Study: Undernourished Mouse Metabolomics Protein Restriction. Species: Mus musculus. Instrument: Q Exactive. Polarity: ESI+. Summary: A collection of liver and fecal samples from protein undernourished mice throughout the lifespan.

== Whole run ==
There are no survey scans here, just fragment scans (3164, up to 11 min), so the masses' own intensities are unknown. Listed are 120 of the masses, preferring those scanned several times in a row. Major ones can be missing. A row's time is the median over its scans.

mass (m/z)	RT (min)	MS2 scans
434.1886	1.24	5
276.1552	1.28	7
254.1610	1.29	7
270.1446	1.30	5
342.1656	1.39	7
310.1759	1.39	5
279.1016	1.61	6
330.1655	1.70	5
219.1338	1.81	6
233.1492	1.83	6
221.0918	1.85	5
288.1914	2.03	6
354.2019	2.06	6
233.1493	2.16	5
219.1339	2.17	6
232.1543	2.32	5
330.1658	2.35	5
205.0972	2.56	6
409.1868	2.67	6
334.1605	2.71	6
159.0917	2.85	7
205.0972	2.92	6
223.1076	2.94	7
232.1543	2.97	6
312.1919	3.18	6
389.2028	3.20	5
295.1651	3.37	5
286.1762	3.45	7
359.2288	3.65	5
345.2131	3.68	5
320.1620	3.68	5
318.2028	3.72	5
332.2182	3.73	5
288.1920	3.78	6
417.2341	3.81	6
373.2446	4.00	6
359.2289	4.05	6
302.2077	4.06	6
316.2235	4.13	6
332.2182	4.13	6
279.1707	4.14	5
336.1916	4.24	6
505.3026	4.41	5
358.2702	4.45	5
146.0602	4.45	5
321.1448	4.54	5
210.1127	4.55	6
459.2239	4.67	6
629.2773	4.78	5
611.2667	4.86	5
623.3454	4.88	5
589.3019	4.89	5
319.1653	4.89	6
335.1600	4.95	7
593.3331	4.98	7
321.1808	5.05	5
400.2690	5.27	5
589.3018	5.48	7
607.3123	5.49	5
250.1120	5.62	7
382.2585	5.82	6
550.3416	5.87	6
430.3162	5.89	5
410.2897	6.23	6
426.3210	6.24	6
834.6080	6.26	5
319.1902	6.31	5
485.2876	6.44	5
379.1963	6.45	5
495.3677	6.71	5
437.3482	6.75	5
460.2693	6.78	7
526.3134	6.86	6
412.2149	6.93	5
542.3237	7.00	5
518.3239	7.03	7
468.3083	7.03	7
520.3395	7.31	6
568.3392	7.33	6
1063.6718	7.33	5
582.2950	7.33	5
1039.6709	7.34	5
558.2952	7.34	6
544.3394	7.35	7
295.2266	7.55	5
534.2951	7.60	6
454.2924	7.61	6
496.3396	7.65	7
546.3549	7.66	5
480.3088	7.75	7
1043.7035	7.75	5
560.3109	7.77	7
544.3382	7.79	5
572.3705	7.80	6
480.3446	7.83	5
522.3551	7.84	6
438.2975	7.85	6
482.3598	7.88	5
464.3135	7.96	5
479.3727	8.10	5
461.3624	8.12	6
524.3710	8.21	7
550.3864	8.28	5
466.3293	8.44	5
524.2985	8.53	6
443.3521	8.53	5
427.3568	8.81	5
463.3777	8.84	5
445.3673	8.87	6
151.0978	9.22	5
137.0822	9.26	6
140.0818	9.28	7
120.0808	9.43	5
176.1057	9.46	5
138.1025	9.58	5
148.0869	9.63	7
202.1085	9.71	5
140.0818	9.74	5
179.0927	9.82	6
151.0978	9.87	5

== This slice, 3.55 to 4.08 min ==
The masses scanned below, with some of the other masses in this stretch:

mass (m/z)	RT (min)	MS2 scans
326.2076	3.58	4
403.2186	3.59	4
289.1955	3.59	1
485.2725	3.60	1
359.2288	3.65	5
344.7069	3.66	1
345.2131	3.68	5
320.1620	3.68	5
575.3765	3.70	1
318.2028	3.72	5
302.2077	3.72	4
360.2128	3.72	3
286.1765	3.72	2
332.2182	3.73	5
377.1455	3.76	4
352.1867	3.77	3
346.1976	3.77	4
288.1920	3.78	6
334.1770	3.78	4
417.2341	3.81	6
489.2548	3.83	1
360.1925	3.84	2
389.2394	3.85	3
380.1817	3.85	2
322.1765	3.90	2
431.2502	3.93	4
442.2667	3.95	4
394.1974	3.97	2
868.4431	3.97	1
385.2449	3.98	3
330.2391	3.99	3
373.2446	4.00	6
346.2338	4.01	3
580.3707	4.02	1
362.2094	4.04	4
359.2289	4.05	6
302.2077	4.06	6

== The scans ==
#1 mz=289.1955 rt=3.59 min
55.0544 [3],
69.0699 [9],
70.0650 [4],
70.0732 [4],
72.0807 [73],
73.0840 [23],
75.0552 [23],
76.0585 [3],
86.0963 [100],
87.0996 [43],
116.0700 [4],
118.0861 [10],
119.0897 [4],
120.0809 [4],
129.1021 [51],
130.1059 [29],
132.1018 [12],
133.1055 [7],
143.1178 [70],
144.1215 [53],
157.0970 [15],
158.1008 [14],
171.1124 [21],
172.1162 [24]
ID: Best ion formula, uncertain: C13H26N3O4+. What was isolated is the M+1 isotope of that ion. Estimated probability 0.53.

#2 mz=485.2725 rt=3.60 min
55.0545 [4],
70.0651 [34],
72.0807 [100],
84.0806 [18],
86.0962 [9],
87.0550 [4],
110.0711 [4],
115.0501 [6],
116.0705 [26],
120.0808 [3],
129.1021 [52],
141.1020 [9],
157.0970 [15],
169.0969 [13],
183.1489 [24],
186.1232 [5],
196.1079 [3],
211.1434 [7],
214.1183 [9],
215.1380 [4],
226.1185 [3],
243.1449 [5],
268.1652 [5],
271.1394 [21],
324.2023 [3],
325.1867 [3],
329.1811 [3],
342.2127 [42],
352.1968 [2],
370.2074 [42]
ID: By mass alone: 169.0969 C8H13N2O2+, 157.0970 C7H13N2O2+, 141.1020 C7H13N2O+, 129.1021 C6H13N2O+, 116.0705 C5H10NO2+, 115.0501 C4H7N2O2+, 86.0962 C5H12N+, 84.0806 C5H10N+, 72.0807 C4H10N+, 70.0651 C4H8N+. No confident formula. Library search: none.

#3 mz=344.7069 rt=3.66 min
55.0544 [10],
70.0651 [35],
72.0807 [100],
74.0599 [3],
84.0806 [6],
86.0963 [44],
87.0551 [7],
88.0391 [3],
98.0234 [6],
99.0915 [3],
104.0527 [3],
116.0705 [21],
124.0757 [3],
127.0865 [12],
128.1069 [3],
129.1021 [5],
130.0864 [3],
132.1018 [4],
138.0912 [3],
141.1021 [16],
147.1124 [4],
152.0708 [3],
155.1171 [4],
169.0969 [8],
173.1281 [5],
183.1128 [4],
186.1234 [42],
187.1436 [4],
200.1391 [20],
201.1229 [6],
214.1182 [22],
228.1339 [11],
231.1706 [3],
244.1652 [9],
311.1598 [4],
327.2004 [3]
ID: By mass alone: 141.1021 C7H13N2O+, 127.0865 C6H11N2O+, 116.0705 C5H10NO2+, 98.0234 C4H4NO2+, 87.0551 C3H7N2O+, 86.0963 C5H12N+, 84.0806 C5H10N+, 72.0807 C4H10N+, 70.0651 C4H8N+, 55.0544 C4H7+. No confident formula. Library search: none.

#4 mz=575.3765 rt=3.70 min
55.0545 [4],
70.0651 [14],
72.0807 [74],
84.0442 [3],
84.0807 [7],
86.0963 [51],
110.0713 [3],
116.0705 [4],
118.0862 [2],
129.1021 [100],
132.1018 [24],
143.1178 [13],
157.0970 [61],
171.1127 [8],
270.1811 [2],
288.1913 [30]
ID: Best ion formula, uncertain: C26H51N6O8+. Estimated probability 0.52.
Peak formulas, by exact mass: m/z 288.1913 C13H26N3O4+; m/z 171.1127 C8H15N2O2+; m/z 157.0970 C7H13N2O2+; m/z 143.1178 C7H15N2O+; m/z 132.1018 C6H14NO2+; m/z 129.1021 C6H13N2O+; m/z 86.0963 C5H12N+; m/z 84.0807 C5H10N+; m/z 72.0807 C4H10N+; m/z 70.0651 C4H8N+

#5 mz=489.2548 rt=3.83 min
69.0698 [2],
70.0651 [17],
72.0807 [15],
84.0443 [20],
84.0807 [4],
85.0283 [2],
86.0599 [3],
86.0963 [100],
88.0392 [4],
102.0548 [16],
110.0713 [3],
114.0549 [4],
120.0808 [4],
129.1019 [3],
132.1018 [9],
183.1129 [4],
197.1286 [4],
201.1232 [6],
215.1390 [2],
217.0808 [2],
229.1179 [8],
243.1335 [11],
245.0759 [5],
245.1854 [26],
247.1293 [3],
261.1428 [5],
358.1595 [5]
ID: Ion C21H37N4O9+, likely [M+H]+ of C21H36N4O9; structure open. Estimated probability 0.89. Class: Polypeptides.
Peak formulas, by exact mass: m/z 358.1595 C15H24N3O7+; m/z 245.1854 C12H25N2O3+; m/z 245.0759 C9H13N2O6+; m/z 243.1335 C11H19N2O4+; m/z 229.1179 C10H17N2O4+; m/z 201.1232 C9H17N2O3+; m/z 197.1286 C10H17N2O2+; m/z 183.1129 C9H15N2O2+; m/z 132.1018 C6H14NO2+; m/z 120.0808 C8H10N+; m/z 102.0548 C4H8NO2+; m/z 88.0392 C3H6NO2+; m/z 86.0963 C5H12N+; m/z 84.0807 C5H10N+; m/z 84.0443 C4H6NO+; m/z 72.0807 C4H10N+; m/z 70.0651 C4H8N+

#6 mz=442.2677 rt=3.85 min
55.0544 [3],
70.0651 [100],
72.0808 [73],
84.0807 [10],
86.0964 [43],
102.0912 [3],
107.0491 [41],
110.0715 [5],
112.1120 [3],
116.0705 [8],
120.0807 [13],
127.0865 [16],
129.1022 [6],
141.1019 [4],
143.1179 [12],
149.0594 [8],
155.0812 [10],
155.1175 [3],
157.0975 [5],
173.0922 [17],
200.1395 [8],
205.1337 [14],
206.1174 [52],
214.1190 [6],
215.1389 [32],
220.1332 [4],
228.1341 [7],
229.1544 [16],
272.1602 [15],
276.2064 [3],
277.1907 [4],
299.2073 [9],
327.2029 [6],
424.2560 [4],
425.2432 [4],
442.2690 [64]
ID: By mass alone: 173.0922 C7H13N2O3+, 155.0812 C7H11N2O2+, 143.1179 C7H15N2O+, 129.1022 C6H13N2O+, 127.0865 C6H11N2O+, 120.0807 C8H10N+, 116.0705 C5H10NO2+, 110.0715 C5H8N3+, 107.0491 C7H7O+, 86.0964 C5H12N+, 84.0807 C5H10N+, 72.0808 C4H10N+, 70.0651 C4H8N+. Formula candidates: C23H37N3NaO4+ 0.35. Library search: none.

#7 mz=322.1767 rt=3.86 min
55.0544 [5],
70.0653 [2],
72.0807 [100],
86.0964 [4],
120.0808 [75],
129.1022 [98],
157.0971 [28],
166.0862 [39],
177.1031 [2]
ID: [M+H]+ of C16H23N3O4; a weak lead is Val-Gly-Phe, CC(C)C(N)C(=O)NCC(=O)NC(Cc1ccccc1)C(=O)O or something close to it. Estimated probability 0.68. Class: Polypeptides.
Peak formulas, by exact mass: m/z 166.0862 C9H12NO2+; m/z 157.0971 C7H13N2O2+; m/z 129.1022 C6H13N2O+; m/z 120.0808 C8H10N+; m/z 72.0807 C4H10N+; m/z 55.0544 C4H7+

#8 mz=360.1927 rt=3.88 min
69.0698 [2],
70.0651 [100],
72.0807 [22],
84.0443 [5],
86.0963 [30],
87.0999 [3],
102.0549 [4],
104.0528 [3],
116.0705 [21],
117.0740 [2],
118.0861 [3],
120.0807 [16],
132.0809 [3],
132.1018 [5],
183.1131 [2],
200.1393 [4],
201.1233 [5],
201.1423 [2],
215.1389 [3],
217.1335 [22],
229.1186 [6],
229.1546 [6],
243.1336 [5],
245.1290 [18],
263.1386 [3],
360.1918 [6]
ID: Ion C19H26N3O4+, likely [M+H]+ of C19H25N3O4; structure open. Estimated probability 0.87.
Possible structures for C19H25N3O4 [M+H]+ (probability): Pro-Phe-Pro, O=C(NC(Cc1ccccc1)C(=O)N1CCCC1C(=O)O)C1CCCN1: 0.49; Phe-Pro-Pro, NC(Cc1ccccc1)C(=O)N1CCCC1C(=O)N1CCCC1C(=O)O: 0.06; something else: 0.45
Peak formulas, by exact mass: m/z 360.1918 C19H26N3O4+ (precursor); m/z 245.1290 C14H17N2O2+; m/z 243.1336 C11H19N2O4+; m/z 229.1546 C11H21N2O3+; m/z 229.1186 C10H17N2O4+; m/z 217.1335 C13H17N2O+; m/z 201.1233 C9H17N2O3+; m/z 200.1393 C9H18N3O2+; m/z 132.1018 C6H14NO2+; m/z 120.0807 C8H10N+; m/z 116.0705 C5H10NO2+; m/z 86.0963 C5H12N+; m/z 84.0443 C4H6NO+; m/z 72.0807 C4H10N+; m/z 70.0651 C4H8N+

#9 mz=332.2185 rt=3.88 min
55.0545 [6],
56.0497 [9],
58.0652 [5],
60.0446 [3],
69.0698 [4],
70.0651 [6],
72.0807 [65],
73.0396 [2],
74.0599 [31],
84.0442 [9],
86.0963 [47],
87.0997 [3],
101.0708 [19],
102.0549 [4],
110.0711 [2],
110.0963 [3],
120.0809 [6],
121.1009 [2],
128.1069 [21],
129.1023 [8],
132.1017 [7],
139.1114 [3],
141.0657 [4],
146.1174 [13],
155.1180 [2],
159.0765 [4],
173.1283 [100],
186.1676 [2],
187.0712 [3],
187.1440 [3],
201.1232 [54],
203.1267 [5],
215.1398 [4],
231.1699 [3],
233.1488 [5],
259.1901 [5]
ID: Ion C15H30N3O5+, likely [M+H]+ of C15H29N3O5; structure open. Estimated probability 0.96.
Possible structures for C15H29N3O5 [M+H]+ (probability): Thr-Val-Leu, CC(C)CC(NC(=O)C(NC(=O)C(N)C(C)O)C(C)C)C(=O)O: 0.20; Thr-Val-Ile, CCC(C)C(NC(=O)C(NC(=O)C(N)C(C)O)C(C)C)C(=O)O: 0.14; something else: 0.66
Peak formulas, by exact mass: m/z 259.1901 C14H27O4+ loss of CH3N3O; m/z 233.1488 C10H21N2O4+ loss of C5H9NO; m/z 201.1232 C9H17N2O3+; m/z 173.1283 C8H17N2O2+; m/z 159.0765 C6H11N2O3+; m/z 146.1174 C7H16NO2+; m/z 132.1017 C6H14NO2+; m/z 129.1023 C6H13N2O+; m/z 128.1069 C7H14NO+; m/z 120.0809 C8H10N+; m/z 102.0549 C4H8NO2+; m/z 101.0708 C4H9N2O+; m/z 86.0963 C5H12N+; m/z 84.0442 C4H6NO+; m/z 74.0599 C3H8NO+; m/z 72.0807 C4H10N+; m/z 70.0651 C4H8N+; m/z 58.0652 C3H8N+; m/z 56.0497 C3H6N+; m/z 55.0545 C4H7+

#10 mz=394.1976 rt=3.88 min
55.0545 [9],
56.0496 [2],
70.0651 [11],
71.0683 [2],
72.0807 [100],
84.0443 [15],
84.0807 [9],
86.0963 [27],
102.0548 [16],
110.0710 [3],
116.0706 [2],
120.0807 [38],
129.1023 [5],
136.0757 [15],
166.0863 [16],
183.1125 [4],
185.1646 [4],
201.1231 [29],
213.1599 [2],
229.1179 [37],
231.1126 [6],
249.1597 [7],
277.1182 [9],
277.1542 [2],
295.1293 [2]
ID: [M+H]+ of C19H27N3O6; probably Val-Glu-Phe, CC(C)C(N)C(=O)NC(CCC(=O)O)C(=O)NC(Cc1ccccc1)C(=O)O or a near isomer. Estimated probability 0.71.
Peak formulas, by exact mass: m/z 277.1182 C14H17N2O4+; m/z 249.1597 C14H21N2O2+; m/z 231.1126 C13H15N2O2+; m/z 229.1179 C10H17N2O4+; m/z 201.1231 C9H17N2O3+; m/z 166.0863 C9H12NO2+; m/z 136.0757 C8H10NO+; m/z 129.1023 C6H13N2O+; m/z 120.0807 C8H10N+; m/z 102.0548 C4H8NO2+; m/z 86.0963 C5H12N+; m/z 84.0807 C5H10N+; m/z 84.0443 C4H6NO+; m/z 72.0807 C4H10N+; m/z 70.0651 C4H8N+; m/z 55.0545 C4H7+

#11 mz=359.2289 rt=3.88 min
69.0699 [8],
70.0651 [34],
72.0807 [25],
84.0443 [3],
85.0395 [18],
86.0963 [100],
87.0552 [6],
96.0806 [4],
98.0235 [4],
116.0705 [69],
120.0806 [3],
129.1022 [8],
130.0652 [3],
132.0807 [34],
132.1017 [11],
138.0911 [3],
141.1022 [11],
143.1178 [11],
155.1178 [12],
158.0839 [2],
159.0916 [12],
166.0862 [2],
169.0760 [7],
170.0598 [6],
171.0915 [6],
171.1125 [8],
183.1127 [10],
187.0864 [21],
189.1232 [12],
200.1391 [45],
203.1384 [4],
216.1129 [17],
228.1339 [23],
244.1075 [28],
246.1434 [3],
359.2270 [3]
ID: Ion C16H31N4O5+, likely [M+H]+ of C16H30N4O5; structure open. This scan alone may not settle the call. Estimated probability 0.83.
Possible structures for C16H30N4O5 [M+H]+ (probability): Gln-Val-Leu, CC(C)CC(NC(=O)C(NC(=O)C(N)CCC(N)=O)C(C)C)C(=O)O: 0.13; something else: 0.87
Peak formulas, by exact mass: m/z 359.2270 C16H31N4O5+ (precursor); m/z 228.1339 C10H18N3O3+; m/z 200.1391 C9H18N3O2+; m/z 189.1232 C8H17N2O3+; m/z 187.0864 C11H11N2O+; m/z 183.1127 C9H15N2O2+; m/z 171.1125 C8H15N2O2+; m/z 171.0915 C11H11N2+; m/z 170.0598 C11H8NO+; m/z 169.0760 C11H9N2+; m/z 159.0916 C10H11N2+; m/z 155.1178 C8H15N2O+; m/z 143.1178 C7H15N2O+; m/z 141.1022 C7H13N2O+; m/z 132.1017 C6H14NO2+; m/z 132.0807 C9H10N+; m/z 129.1022 C6H13N2O+; m/z 116.0705 C5H10NO2+; m/z 87.0552 C3H7N2O+; m/z 86.0963 C5H12N+; m/z 85.0395 C3H5N2O+; m/z 72.0807 C4H10N+; m/z 70.0651 C4H8N+; m/z 69.0699 C5H9+

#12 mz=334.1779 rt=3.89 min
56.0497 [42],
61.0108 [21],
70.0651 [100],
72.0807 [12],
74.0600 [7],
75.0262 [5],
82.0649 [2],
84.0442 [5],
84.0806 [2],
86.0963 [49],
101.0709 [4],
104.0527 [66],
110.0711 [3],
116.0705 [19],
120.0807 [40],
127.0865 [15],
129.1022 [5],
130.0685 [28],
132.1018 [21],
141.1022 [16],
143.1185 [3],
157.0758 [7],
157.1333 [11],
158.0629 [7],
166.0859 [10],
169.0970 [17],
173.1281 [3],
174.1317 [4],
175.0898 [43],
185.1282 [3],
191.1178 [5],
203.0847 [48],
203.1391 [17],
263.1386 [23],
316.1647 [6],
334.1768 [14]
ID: Best ion formula, uncertain: C14H28N3O4S+. This scan alone may not settle the call. Estimated probability 0.55.
Possible structures for C14H27N3O4S [M+H]+ (probability): Ala-Ile-Met, CCC(C)C(NC(=O)C(C)N)C(=O)NC(CCSC)C(=O)O: 0.14; Ala-Leu-Met, CSCCC(NC(=O)C(CC(C)C)NC(=O)C(C)N)C(=O)O: 0.04; something else: 0.82
Peak formulas, by exact mass: m/z 334.1768 C14H28N3O4S+ (precursor); m/z 203.1391 C9H19N2O3+; m/z 203.0847 C8H15N2O2S+; m/z 191.1178 C11H15N2O+; m/z 175.0898 C7H15N2OS+; m/z 169.0970 C8H13N2O2+; m/z 166.0859 C9H12NO2+; m/z 158.0629 C7H12NOS+; m/z 157.1333 C8H17N2O+; m/z 157.0758 C10H9N2+; m/z 141.1022 C7H13N2O+; m/z 132.1018 C6H14NO2+; m/z 130.0685 C6H12NS+; m/z 129.1022 C6H13N2O+; m/z 127.0865 C6H11N2O+; m/z 120.0807 C8H10N+; m/z 116.0705 C5H10NO2+; m/z 104.0527 C4H10NS+; m/z 86.0963 C5H12N+; m/z 84.0442 C4H6NO+; m/z 75.0262 C3H7S+; m/z 74.0600 C3H8NO+; m/z 72.0807 C4H10N+; m/z 70.0651 C4H8N+; m/z 61.0108 C2H5S+; m/z 56.0497 C3H6N+

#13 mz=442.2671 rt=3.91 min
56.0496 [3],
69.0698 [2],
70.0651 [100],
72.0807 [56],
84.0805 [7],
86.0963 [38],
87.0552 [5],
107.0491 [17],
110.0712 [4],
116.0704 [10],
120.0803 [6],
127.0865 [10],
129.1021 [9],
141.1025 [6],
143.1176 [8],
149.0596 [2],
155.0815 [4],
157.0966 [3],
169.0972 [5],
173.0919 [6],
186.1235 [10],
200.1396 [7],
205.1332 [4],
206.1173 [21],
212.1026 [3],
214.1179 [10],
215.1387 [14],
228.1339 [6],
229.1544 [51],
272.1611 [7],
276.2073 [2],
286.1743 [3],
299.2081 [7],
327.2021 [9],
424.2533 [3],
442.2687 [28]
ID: Ion C20H36N5O6+, likely [M+H]+ of C20H35N5O6; structure open. Estimated probability 0.89. Class: Carboxylic acids and derivatives.
Possible structures for C20H35N5O6 [M+H]+ (probability): CCC(C)C(NC(=O)C(N)CC(N)=O)C(=O)NC(C(=O)N1CCCC1C(=O)O)C(C)C (in silico): 0.10; CC(C)CC(NC(=O)C(N)CC(N)=O)C(=O)NC(C(=O)N1CCCC1C(=O)O)C(C)C (in silico): 0.03; something else: 0.87
Peak formulas, by exact mass: m/z 442.2687 C20H36N5O6+ (precursor); m/z 327.2021 C15H27N4O4+; m/z 299.2081 C14H27N4O3+; m/z 272.1611 C12H22N3O4+; m/z 229.1544 C11H21N2O3+; m/z 228.1339 C10H18N3O3+; m/z 215.1387 C10H19N2O3+; m/z 214.1179 C9H16N3O3+; m/z 206.1173 C12H16NO2+; m/z 205.1332 C12H17N2O+; m/z 200.1396 C9H18N3O2+; m/z 186.1235 C8H16N3O2+; m/z 173.0919 C7H13N2O3+; m/z 169.0972 C8H13N2O2+; m/z 155.0815 C7H11N2O2+; m/z 143.1176 C7H15N2O+; m/z 141.1025 C7H13N2O+; m/z 129.1021 C6H13N2O+; m/z 127.0865 C6H11N2O+; m/z 120.0803 C8H10N+; m/z 116.0704 C5H10NO2+; m/z 110.0712 C5H8N3+; m/z 107.0491 C7H7O+; m/z 87.0552 C3H7N2O+; m/z 86.0963 C5H12N+; m/z 84.0805 C5H10N+; m/z 72.0807 C4H10N+; m/z 70.0651 C4H8N+

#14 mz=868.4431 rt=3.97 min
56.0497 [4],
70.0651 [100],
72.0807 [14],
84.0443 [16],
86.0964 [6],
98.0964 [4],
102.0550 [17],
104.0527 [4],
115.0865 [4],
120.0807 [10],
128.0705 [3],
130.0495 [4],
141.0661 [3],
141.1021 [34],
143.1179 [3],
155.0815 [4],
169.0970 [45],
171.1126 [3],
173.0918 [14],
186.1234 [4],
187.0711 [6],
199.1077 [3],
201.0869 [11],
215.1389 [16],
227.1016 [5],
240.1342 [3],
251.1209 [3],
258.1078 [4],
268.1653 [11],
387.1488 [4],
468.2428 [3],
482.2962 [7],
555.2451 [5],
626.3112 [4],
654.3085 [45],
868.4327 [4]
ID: Ion C38H62N9O14+, likely [M+H]+ of C38H61N9O14; structure open. Estimated probability 0.89. Class: Polypeptides.
Peak formulas, by exact mass: m/z 868.4327 C38H62N9O14+ (precursor); m/z 654.3085 C28H44N7O11+; m/z 268.1653 C13H22N3O3+; m/z 227.1016 C10H15N2O4+; m/z 215.1389 C10H19N2O3+; m/z 201.0869 C8H13N2O4+; m/z 187.0711 C7H11N2O4+; m/z 173.0918 C7H13N2O3+; m/z 169.0970 C8H13N2O2+; m/z 155.0815 C7H11N2O2+; m/z 141.1021 C7H13N2O+; m/z 130.0495 C5H8NO3+; m/z 120.0807 C8H10N+; m/z 115.0865 C5H11N2O+; m/z 102.0550 C4H8NO2+; m/z 98.0964 C6H12N+; m/z 86.0964 C5H12N+; m/z 84.0443 C4H6NO+; m/z 72.0807 C4H10N+; m/z 70.0651 C4H8N+

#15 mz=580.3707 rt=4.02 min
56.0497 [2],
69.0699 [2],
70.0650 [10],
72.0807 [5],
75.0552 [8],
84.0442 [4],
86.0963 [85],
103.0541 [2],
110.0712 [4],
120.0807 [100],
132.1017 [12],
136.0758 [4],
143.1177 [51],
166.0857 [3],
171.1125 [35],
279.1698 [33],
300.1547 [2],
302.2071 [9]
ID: Best ion formula, uncertain: C29H50N5O7+. Estimated probability 0.53.
Peak formulas, by exact mass: m/z 302.2071 C14H28N3O4+; m/z 279.1698 C15H23N2O3+; m/z 171.1125 C8H15N2O2+; m/z 143.1177 C7H15N2O+; m/z 132.1017 C6H14NO2+; m/z 120.0807 C8H10N+; m/z 86.0963 C5H12N+; m/z 75.0552 C2H7N2O+; m/z 72.0807 C4H10N+; m/z 70.0650 C4H8N+

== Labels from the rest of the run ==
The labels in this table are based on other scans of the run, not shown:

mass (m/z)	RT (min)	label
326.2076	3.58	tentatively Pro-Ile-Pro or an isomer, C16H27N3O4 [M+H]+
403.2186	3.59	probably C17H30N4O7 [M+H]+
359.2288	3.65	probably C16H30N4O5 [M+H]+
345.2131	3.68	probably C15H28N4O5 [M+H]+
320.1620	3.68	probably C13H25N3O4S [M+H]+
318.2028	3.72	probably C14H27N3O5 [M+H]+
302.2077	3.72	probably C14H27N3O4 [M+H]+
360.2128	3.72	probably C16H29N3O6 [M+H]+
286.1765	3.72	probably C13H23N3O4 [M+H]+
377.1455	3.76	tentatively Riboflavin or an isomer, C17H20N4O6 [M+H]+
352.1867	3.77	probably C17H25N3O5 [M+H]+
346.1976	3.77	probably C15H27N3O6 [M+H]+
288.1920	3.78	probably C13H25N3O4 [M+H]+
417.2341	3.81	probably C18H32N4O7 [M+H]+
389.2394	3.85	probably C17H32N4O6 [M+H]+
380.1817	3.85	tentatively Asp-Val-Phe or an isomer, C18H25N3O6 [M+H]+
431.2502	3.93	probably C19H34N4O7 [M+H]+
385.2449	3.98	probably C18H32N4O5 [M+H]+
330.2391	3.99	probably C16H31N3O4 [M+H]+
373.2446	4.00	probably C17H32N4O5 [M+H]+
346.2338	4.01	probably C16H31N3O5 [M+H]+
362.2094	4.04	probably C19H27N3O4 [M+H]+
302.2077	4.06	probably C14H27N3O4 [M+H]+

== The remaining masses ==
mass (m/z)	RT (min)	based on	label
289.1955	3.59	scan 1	perhaps an isotope peak of C13H26N3O4+
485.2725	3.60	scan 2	unlabelled
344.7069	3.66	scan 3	unlabelled
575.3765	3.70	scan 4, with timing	probably [2M+H]+ of the molecule that gives 288.1920 (C13H25N3O4)
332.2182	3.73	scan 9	probably C15H29N3O5 [M+H]+
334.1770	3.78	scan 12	tentatively C14H28N3O4S+
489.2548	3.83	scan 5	probably C21H36N4O9 [M+H]+
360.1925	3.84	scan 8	probably C19H25N3O4 [M+H]+
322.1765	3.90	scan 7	tentatively Val-Gly-Phe or an isomer, C16H23N3O4 [M+H]+
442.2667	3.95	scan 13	probably C20H35N5O6 [M+H]+
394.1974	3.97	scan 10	likely Val-Glu-Phe or an isomer, C19H27N3O6 [M+H]+
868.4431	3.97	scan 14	probably C38H61N9O14 [M+H]+
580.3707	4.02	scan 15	tentatively C29H50N5O7+
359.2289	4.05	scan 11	probably C16H30N4O5 [M+H]+

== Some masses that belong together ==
- At 3.78 min, 2 masses probably come from one molecule, C13H25N3O4: 288.1920 [M+H]+ and 575.3765 [2M+H]+.